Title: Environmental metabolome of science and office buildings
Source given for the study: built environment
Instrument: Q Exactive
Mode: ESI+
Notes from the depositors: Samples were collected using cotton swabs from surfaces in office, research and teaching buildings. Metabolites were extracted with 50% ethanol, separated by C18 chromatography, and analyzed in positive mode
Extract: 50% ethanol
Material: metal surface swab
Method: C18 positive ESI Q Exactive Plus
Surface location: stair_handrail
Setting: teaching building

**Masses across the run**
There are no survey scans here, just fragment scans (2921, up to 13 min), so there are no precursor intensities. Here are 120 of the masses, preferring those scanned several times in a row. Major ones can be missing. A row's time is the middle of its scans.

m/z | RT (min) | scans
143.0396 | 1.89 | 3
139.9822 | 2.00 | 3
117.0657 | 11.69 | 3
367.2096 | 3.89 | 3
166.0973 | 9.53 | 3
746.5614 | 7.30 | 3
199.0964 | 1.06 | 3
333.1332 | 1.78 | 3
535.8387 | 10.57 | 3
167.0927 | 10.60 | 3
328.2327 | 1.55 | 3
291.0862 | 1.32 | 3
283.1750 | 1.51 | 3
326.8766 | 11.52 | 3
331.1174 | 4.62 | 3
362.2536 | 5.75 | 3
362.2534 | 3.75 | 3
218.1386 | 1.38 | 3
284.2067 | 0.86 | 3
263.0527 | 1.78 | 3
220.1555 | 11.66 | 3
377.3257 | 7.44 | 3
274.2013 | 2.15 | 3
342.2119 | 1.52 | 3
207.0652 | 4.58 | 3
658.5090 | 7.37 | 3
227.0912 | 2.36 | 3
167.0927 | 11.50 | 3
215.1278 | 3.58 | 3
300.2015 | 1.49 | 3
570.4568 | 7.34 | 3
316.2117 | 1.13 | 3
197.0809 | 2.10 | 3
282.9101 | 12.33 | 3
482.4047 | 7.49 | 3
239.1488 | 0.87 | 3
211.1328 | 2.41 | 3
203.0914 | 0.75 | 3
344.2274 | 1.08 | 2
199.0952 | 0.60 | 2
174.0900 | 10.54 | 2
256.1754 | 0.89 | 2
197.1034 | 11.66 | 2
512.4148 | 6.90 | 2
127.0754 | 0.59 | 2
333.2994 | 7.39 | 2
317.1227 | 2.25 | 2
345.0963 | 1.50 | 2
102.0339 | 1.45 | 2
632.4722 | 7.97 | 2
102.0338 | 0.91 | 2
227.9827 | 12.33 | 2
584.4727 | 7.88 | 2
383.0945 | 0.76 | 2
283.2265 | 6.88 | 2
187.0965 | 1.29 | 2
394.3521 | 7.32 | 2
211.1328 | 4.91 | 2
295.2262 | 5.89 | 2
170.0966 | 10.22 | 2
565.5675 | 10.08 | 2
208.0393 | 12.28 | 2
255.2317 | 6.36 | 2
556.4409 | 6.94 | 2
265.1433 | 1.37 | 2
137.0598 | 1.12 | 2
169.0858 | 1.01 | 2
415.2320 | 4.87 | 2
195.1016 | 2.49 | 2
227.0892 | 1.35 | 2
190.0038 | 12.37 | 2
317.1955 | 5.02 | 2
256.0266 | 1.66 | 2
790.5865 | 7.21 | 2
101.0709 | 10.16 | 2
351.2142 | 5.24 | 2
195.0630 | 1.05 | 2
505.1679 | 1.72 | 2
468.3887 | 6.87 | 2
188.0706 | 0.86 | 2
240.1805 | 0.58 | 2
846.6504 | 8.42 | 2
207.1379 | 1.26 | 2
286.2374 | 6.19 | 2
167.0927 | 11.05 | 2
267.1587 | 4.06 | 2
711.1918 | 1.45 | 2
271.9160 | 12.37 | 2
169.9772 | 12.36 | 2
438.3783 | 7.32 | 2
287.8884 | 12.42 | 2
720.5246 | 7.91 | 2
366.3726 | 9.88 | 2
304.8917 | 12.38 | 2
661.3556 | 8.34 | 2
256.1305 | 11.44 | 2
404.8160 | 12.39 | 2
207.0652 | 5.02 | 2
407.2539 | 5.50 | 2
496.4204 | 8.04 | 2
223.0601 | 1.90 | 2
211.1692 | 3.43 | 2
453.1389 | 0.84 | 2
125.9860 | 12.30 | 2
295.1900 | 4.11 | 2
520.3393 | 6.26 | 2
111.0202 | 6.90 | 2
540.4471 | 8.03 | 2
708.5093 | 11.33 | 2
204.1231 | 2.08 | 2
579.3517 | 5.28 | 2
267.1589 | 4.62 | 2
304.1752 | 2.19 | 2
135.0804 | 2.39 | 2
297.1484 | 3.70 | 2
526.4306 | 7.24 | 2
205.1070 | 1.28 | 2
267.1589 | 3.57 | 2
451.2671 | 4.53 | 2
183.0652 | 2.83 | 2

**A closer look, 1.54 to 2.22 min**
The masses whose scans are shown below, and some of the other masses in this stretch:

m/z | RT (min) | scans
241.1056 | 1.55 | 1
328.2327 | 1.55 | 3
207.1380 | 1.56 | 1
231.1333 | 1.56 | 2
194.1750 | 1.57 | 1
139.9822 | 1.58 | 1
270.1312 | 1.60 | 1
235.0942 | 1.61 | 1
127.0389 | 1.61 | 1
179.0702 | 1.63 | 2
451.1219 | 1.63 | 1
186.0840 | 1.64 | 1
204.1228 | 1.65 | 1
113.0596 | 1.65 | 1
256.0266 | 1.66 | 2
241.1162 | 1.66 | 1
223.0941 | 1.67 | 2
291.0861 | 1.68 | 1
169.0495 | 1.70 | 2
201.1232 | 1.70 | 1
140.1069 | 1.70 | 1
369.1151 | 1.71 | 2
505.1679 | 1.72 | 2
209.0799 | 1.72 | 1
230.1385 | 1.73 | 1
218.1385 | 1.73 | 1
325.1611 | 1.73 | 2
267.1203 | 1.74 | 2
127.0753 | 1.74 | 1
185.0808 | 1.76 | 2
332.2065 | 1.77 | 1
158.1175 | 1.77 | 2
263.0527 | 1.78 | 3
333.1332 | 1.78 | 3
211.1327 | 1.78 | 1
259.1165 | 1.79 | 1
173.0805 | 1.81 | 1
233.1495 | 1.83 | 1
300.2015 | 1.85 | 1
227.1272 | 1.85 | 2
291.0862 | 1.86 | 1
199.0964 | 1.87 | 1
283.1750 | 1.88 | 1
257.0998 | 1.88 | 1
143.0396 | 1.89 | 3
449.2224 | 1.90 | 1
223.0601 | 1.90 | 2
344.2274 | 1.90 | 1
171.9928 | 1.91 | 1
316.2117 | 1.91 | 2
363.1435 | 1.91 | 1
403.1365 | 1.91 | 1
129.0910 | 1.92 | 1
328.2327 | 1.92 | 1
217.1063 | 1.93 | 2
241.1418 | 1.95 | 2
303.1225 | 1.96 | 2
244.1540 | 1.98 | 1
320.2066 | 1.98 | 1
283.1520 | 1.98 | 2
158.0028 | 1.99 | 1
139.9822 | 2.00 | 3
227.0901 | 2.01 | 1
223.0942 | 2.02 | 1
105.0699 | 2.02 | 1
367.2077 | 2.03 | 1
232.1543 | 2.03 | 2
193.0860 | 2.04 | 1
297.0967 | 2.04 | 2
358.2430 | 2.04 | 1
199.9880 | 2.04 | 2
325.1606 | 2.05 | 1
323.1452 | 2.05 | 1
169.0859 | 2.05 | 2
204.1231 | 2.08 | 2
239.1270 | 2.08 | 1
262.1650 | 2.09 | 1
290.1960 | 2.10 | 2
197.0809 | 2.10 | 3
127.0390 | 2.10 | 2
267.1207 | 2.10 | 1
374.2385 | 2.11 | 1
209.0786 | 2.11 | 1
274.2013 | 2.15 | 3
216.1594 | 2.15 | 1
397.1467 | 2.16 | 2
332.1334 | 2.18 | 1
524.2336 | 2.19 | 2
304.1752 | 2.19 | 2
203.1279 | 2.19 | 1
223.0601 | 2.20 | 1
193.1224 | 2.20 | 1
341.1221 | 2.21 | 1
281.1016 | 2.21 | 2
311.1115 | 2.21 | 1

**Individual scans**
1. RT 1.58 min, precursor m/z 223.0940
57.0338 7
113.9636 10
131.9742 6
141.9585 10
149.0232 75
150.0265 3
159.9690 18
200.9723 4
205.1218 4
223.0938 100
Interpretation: Composition C10H16NaO4+; not identified further. Another ion of the same compound would help confirm this.

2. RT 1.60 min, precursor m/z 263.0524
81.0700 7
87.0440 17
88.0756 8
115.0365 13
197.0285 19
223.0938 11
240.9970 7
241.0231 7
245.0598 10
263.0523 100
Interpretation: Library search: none. No confident formula. Small ions: 88.0756 C4H10NO+, 87.0440 C4H7O2+, 81.0700 C6H9+.

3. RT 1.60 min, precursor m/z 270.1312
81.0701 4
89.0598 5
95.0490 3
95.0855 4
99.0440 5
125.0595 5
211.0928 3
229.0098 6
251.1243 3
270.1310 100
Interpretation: Composition C11H21NNaO5+; not identified further. Another ion of the same compound would help confirm this.

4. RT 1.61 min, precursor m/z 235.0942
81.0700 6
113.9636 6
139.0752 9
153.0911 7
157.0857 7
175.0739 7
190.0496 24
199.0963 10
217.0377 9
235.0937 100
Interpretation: C11H16NaO4+; most likely C11H16O4 as [M+Na]+. No structure assigned. A better scan would help confirm this.

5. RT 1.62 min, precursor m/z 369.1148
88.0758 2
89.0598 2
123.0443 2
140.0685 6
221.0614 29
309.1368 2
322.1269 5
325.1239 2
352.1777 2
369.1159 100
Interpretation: Best ion formula, uncertain: C15H22NaO9+. A better scan would help confirm this.

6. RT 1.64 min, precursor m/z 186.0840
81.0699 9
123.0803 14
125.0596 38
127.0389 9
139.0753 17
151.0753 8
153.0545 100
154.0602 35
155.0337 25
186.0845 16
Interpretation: Likely 3,4,5-Trimethoxyphenol, COc1cc(O)cc(OC)c1OC or a close isomer (C9H12O4, [M+H]+). The selected precursor is its M+1 isotope peak.

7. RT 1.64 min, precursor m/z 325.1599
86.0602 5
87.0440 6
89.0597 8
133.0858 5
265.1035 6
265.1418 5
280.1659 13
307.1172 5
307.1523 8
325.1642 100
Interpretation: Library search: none. No confident formula. Small ions: 133.0858 C6H13O3+, 89.0597 C4H9O2+, 87.0440 C4H7O2+, 86.0602 C4H8NO+.

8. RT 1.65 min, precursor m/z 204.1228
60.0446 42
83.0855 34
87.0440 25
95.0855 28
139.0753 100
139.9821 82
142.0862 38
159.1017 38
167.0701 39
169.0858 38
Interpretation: Composition C9H18NO4+; not identified further. A better scan would help confirm this.

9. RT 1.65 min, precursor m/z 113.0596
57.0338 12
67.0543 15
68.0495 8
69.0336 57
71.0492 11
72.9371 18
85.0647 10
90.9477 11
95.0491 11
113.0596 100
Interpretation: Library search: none. No confident formula. Precursor loses H2O to 95.0491, CO to 85.0647, C2H2O to 71.0492, CH2O2 to 67.0543. Small ions: 95.0491 C6H7O+, 71.0492 C4H7O+, 69.0336 C4H5O+, 67.0543 C5H7+, 57.0338 C3H5O+.

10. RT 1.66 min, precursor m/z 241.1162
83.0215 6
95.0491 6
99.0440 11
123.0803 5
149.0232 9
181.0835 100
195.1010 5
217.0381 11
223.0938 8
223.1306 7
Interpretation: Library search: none. No confident formula. Small ions: 123.0803 C8H11O+, 99.0440 C5H7O2+.

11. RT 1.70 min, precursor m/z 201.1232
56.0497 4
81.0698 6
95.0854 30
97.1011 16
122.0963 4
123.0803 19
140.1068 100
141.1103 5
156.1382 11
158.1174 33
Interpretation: Composition C9H17N2O3+; not identified further. A better scan would help confirm this.

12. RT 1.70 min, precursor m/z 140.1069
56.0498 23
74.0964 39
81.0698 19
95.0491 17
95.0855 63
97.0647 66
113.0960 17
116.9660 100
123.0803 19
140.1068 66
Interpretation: Fragments: 97.0647 C6H9O+, 95.0855 C7H11+. Composition C8H14NO+; not identified further.

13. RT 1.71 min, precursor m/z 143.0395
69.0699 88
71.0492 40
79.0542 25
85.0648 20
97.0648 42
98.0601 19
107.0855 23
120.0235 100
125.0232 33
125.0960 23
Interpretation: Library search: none. No confident formula. Small ions: 98.0601 C5H8NO+, 97.0648 C6H9O+, 79.0542 C6H7+, 71.0492 C4H7O+, 69.0699 C5H9+.

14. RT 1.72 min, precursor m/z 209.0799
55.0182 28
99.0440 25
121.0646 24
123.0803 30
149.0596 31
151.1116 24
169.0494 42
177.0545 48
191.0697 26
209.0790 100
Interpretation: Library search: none. No confident formula. Precursor loses H2O to 191.0697, CH4O to 177.0545, C2H4O2 to 149.0596, C3H2O3 to 123.0803. Small ions: 169.0494 C8H9O4+, 123.0803 C8H11O+, 121.0646 C8H9O+, 99.0440 C5H7O2+, 55.0182 C3H3O+.

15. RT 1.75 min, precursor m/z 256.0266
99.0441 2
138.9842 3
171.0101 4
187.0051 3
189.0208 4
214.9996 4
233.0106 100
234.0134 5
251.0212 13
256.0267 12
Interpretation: Likely iron adduct ion: FeC9H14NO4+.

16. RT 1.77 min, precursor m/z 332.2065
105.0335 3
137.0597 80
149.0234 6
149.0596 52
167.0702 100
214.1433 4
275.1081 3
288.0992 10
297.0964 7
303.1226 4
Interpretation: C16H30NO6+; most likely C16H26O6 as [M+NH4]+. No structure assigned. A better scan would help confirm this.

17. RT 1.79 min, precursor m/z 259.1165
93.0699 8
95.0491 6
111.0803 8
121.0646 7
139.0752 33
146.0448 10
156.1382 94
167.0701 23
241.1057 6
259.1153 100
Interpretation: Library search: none. No confident formula. Small ions: 121.0646 C8H9O+, 111.0803 C7H11O+, 95.0491 C6H7O+, 93.0699 C7H9+.

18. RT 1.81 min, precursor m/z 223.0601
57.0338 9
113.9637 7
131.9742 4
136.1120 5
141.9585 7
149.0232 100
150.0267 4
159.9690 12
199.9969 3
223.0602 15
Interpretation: Fragment formulas: 149.0232 C8H5O3+, 57.0338 C3H5O+. Best ion formula, uncertain: C11H11O5+.

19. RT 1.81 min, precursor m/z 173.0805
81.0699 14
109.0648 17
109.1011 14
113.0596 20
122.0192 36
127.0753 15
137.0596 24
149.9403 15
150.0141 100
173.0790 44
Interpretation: Fragments: 137.0596 C8H9O2+, 127.0753 C7H11O2+, 113.0596 C6H9O2+, 109.0648 C7H9O+. Composition C8H13O4+; not identified further. Much of the strong signal is not assigned to this ion.

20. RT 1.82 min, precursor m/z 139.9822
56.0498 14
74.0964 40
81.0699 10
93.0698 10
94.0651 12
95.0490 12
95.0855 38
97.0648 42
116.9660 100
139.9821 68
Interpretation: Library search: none. No confident formula.

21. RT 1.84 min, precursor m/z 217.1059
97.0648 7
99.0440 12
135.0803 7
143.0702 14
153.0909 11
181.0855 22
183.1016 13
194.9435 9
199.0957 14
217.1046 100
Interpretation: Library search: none. No confident formula. Precursor loses H2O to 199.0957, 2 H2O to 181.0855, CH2O2 + H2O to 153.0909. Small ions: 143.0702 C7H11O3+, 99.0440 C5H7O2+, 97.0648 C6H9O+.

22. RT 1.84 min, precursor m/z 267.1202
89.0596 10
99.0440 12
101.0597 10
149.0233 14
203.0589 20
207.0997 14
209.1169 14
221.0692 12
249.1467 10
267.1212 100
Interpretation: C12H20NaO5+; most likely C12H20O5 as [M+Na]+. No structure assigned. A better scan would help confirm this.

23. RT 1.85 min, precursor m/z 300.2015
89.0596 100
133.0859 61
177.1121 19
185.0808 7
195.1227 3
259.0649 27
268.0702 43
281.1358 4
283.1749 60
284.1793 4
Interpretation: Tentatively Hexaethylene glycol, OCCOCCOCCOCCOCCOCCO (C12H26O7, [M+NH4]+).
Possible structures for C12H26O7 [M+NH4]+ (probability):
  Hexaethylene glycol, OCCOCCOCCOCCOCCOCCO (65%)
  none of these (35%)

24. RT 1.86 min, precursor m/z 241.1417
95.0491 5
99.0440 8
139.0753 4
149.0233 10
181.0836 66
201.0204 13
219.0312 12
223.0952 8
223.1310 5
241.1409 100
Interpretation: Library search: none. No confident formula. Small ions: 139.0753 C8H11O2+, 99.0440 C5H7O2+, 95.0491 C6H7O+.

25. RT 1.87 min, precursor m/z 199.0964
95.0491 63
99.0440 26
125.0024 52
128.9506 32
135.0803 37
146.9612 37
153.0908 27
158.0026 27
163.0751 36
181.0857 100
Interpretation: Assigned product ions: 181.0857 C10H13O3+, 95.0491 C6H7O+. C10H15O4+; most likely C10H14O4 as [M+H]+. No structure assigned.
Possible structures for C10H14O4 [M+H]+ (probability):
  1-(2-methyl-5-oxooxolan-2-yl)pentane-1,4-dione, CC(=O)CCC(=O)C1(C)CCC(=O)O1 (31%)
  Stagonolide d, CC1OC(=O)CCC(O)C=CC2OC12 (4%)
  none of these (65%)

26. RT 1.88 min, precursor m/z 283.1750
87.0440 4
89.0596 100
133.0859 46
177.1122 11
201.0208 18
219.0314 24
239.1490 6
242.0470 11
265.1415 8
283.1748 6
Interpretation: Comes out with scan 23, and the two masses fit one molecule, C12H26O7, as [M+NH4]+ there and [M+H]+ here. Assigned product ions: 177.1122 C8H17O4+, 133.0859 C6H13O3+, 89.0596 C4H9O2+. Tentatively Hexaethylene glycol, OCCOCCOCCOCCOCCOCCO (C12H26O7, [M+H]+).
Possible structures for C12H26O7 [M+H]+ (probability):
  Hexaethylene glycol, OCCOCCOCCOCCOCCOCCO (58%)
  none of these (42%)

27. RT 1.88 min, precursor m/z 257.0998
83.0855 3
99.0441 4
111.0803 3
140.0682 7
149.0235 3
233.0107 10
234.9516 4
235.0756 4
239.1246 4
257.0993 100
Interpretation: Best ion formula, uncertain: C10H18NaO6+. Another ion of the same compound would help confirm this.

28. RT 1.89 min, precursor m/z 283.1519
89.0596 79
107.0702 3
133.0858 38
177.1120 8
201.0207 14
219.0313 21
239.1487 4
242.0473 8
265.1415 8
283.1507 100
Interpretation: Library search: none. Tentative formulas, best first: C13H24NaO5+ 0.11. Small ions: 133.0858 C6H13O3+, 89.0596 C4H9O2+.

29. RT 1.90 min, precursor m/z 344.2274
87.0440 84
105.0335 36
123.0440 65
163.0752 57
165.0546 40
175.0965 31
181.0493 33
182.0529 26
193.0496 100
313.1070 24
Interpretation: Fragments: 175.0965 C8H15O4+, 165.0546 C9H9O3+, 163.0752 C10H11O2+, 123.0440 C7H7O2+, 105.0335 C7H5O+, 87.0440 C4H7O2+. Best ion formula, uncertain: C14H34NO8+.

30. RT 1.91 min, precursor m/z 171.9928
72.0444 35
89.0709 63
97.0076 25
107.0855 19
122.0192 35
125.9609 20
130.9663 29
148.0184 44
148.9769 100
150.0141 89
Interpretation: Reads as inorganic or metal-containing ion. A better scan would help confirm this.

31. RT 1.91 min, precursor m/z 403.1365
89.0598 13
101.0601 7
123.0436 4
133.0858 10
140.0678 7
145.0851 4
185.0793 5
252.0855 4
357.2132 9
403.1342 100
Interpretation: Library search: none. No confident formula. Small ions: 133.0858 C6H13O3+, 123.0436 C7H7O2+, 101.0601 C5H9O2+, 89.0598 C4H9O2+.

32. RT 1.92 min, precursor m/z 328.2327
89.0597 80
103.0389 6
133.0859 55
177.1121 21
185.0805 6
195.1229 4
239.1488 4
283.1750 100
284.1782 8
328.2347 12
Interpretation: Fragments: 283.1750 C12H27O7+, 177.1121 C8H17O4+, 133.0859 C6H13O3+, 89.0597 C4H9O2+. Tentatively CCOCCOCCOCCOCCOCCOCCO (C14H30O7, [M+NH4]+).
Possible structures for C14H30O7 [M+NH4]+ (probability):
  CCOCCOCCOCCOCCOCCOCCO (62%)
  none of these (38%)

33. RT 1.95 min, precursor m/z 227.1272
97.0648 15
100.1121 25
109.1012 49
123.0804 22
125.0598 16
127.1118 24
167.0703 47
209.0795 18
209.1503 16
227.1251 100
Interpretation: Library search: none. No confident formula. Small ions: 167.0703 C9H11O3+, 127.1118 C8H15O+, 125.0598 C7H9O2+, 123.0804 C8H11O+, 109.1012 C8H13+.

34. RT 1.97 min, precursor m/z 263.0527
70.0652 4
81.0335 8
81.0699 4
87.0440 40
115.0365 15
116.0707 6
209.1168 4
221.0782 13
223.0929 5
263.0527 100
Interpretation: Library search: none. No confident formula. Small ions: 116.0707 C5H10NO2+, 87.0440 C4H7O2+, 81.0699 C6H9+, 81.0335 C5H5O+, 70.0652 C4H8N+.

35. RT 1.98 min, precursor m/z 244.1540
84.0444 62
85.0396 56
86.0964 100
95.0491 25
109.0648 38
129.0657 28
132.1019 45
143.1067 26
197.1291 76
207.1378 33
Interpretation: Fragments: 132.1019 C6H14NO2+, 86.0964 C5H12N+, 84.0444 C4H6NO+. Best ion formula, uncertain: C12H22NO4+. Class: Carboxylic acids and derivatives.

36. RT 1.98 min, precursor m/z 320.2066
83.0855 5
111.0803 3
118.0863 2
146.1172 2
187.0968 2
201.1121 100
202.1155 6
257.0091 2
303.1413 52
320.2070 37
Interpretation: C15H30NO6+; most likely C15H26O6 as [M+NH4]+. No structure assigned. A better scan would help confirm this.

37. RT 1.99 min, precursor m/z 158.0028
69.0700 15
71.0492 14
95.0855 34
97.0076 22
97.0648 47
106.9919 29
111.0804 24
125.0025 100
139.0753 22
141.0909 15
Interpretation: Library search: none. No confident formula.

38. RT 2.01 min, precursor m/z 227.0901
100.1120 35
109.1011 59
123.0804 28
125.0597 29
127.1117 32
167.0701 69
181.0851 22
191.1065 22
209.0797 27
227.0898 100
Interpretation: Assigned product ions: 167.0701 C9H11O3+, 127.1117 C8H15O+, 109.1011 C8H13+. C11H15O5+; most likely C11H14O5 as [M+H]+. No structure assigned.

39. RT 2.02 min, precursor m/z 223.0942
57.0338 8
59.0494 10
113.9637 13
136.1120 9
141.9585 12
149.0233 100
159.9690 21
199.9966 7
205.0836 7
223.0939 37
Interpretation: Composition C10H16NaO4+; not identified further. Another ion of the same compound would help confirm this. Much of the strong signal is not assigned to this ion.

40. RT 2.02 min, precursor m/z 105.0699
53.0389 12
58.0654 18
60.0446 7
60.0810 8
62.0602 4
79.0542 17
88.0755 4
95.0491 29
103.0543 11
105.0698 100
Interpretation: Fragment formulas: 79.0542 C6H7+, 53.0389 C4H5+. Composition C8H9+; not identified further.

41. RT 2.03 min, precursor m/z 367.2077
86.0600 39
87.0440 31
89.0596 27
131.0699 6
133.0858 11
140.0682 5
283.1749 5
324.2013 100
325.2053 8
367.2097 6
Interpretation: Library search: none. Tentative formulas, best first: C15H31N2O8+ 0.13. Precursor loses HNCO to 324.2013. Small ions: 133.0858 C6H13O3+, 131.0699 C6H11O3+, 89.0596 C4H9O2+, 87.0440 C4H7O2+, 86.0600 C4H8NO+.

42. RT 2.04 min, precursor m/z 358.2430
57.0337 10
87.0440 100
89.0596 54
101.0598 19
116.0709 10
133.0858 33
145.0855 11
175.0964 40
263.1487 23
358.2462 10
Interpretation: Peaks explained: 175.0964 C8H15O4+, 133.0858 C6H13O3+, 89.0596 C4H9O2+, 87.0440 C4H7O2+. Best ion formula, uncertain: C15H36NO8+.

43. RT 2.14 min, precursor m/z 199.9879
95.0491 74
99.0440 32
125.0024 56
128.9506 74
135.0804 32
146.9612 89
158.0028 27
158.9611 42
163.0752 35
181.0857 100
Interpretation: Likely iron adduct ion: FeC5H8N2O3+.

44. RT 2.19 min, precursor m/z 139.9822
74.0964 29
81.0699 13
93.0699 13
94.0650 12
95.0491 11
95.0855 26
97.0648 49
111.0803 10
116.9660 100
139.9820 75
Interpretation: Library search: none. No confident formula.

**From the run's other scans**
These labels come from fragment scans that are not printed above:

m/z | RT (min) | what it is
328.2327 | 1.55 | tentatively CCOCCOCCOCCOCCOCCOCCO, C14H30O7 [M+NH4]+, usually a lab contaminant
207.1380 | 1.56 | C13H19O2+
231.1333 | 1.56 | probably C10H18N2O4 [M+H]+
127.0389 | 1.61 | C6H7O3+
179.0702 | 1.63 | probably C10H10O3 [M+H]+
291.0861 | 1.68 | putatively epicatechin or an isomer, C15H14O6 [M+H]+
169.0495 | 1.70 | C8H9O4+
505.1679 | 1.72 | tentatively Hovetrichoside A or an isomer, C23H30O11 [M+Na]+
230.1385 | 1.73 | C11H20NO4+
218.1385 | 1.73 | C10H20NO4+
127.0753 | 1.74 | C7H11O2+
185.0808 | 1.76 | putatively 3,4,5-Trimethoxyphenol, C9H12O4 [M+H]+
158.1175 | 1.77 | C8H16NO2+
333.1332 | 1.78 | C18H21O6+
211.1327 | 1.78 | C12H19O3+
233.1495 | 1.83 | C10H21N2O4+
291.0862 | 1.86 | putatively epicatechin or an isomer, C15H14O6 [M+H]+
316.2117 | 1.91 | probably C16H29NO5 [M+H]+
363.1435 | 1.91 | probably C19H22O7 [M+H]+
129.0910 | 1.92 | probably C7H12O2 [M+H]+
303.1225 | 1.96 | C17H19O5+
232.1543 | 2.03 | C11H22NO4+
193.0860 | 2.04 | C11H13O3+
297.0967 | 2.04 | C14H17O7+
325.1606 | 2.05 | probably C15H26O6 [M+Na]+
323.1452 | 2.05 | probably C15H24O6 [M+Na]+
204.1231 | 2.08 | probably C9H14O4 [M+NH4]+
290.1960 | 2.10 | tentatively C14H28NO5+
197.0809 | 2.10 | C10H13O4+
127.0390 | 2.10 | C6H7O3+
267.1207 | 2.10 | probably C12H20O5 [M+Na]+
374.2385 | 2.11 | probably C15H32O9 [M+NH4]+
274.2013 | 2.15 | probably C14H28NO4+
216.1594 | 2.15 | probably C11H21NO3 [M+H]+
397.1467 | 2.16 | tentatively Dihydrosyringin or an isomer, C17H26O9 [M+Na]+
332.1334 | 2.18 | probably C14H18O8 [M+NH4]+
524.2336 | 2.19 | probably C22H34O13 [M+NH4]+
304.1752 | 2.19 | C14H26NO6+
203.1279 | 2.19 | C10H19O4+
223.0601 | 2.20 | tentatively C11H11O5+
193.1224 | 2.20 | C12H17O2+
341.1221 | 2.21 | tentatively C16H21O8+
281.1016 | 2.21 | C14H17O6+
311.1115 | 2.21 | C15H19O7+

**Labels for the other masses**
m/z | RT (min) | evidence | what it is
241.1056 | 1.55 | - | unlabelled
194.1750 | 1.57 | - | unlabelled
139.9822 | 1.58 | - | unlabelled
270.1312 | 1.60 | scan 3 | probably C11H21NNaO5+
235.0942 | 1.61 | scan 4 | probably C11H16O4 [M+Na]+
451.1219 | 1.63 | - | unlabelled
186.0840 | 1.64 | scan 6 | perhaps an isotope peak of C9H13O4+
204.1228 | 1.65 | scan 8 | probably C9H18NO4+
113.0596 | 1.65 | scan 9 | unlabelled
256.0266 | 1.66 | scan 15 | probably an iron adduct ion
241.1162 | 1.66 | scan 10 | unlabelled
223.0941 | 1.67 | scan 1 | probably C10H16NaO4+
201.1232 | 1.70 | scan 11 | probably C9H17N2O3+
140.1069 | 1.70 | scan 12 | C8H14NO+
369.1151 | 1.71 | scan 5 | tentatively C15H22NaO9+
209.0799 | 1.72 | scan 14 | unlabelled
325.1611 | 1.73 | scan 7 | unlabelled
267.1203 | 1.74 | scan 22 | probably C12H20O5 [M+Na]+
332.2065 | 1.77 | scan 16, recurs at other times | probably C16H26O6 [M+NH4]+ (perhaps background, or a peak's tail)
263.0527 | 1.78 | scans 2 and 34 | unlabelled
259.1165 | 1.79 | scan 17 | unlabelled
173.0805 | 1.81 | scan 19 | probably C8H13O4+ (the spectrum may be mixed)
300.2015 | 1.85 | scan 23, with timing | probably [M+NH4]+ of the molecule that gives 283.1750 (tentatively Hexaethylene glycol), usually a lab contaminant
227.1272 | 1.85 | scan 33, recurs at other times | unlabelled (perhaps background, or a peak's tail)
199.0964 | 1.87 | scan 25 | probably C10H14O4 [M+H]+
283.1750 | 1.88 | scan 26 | tentatively Hexaethylene glycol, C12H26O7 [M+H]+, usually a lab contaminant
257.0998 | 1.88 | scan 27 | tentatively C10H18NaO6+
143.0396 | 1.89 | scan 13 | unlabelled
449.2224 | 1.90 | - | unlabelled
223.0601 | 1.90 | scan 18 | tentatively C11H11O5+
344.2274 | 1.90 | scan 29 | tentatively C14H34NO8+
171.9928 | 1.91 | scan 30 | probably an inorganic or metal-containing ion
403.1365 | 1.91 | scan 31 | unlabelled
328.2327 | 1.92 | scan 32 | tentatively CCOCCOCCOCCOCCOCCOCCO, C14H30O7 [M+NH4]+, usually a lab contaminant
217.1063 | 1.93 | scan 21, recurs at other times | unlabelled (perhaps background, or a peak's tail)
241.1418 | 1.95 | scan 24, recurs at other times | unlabelled (perhaps background, or a peak's tail)
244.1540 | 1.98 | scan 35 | tentatively C12H22NO4+
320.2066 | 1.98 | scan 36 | probably C15H26O6 [M+NH4]+
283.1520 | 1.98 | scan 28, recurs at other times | unlabelled (perhaps background, or a peak's tail)
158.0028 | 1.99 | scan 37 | unlabelled
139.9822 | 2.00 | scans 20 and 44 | unlabelled
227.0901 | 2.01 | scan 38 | probably C11H14O5 [M+H]+
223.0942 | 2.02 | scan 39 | probably C10H16NaO4+ (the spectrum may be mixed)
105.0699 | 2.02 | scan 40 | probably C8H9+
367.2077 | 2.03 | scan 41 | unlabelled
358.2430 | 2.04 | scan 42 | tentatively C15H36NO8+
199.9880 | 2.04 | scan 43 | probably an iron adduct ion
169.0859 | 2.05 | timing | probably [M+H-H2O]+ of the molecule that gives 204.1231 (C9H14O4)
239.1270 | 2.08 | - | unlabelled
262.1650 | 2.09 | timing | probably [M+NH4]+ of the molecule that gives 267.1207 (C12H20O5)
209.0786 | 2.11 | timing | probably [M+Na]+ of the molecule that gives 204.1231 (C9H14O4)

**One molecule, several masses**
- At 1.88 min, 2 masses probably come from one molecule, tentatively Hexaethylene glycol (C12H26O7), usually a lab contaminant: 283.1750 [M+H]+ and 300.2015 [M+NH4]+.
- At 2.08 min, 3 masses probably come from one molecule, C9H14O4: 204.1231 [M+NH4]+, 209.0786 [M+Na]+ and 169.0859 [M+H-H2O]+.
- At 2.10 min, 2 masses probably come from one molecule, C12H20O5: 267.1207 [M+Na]+ and 262.1650 [M+NH4]+.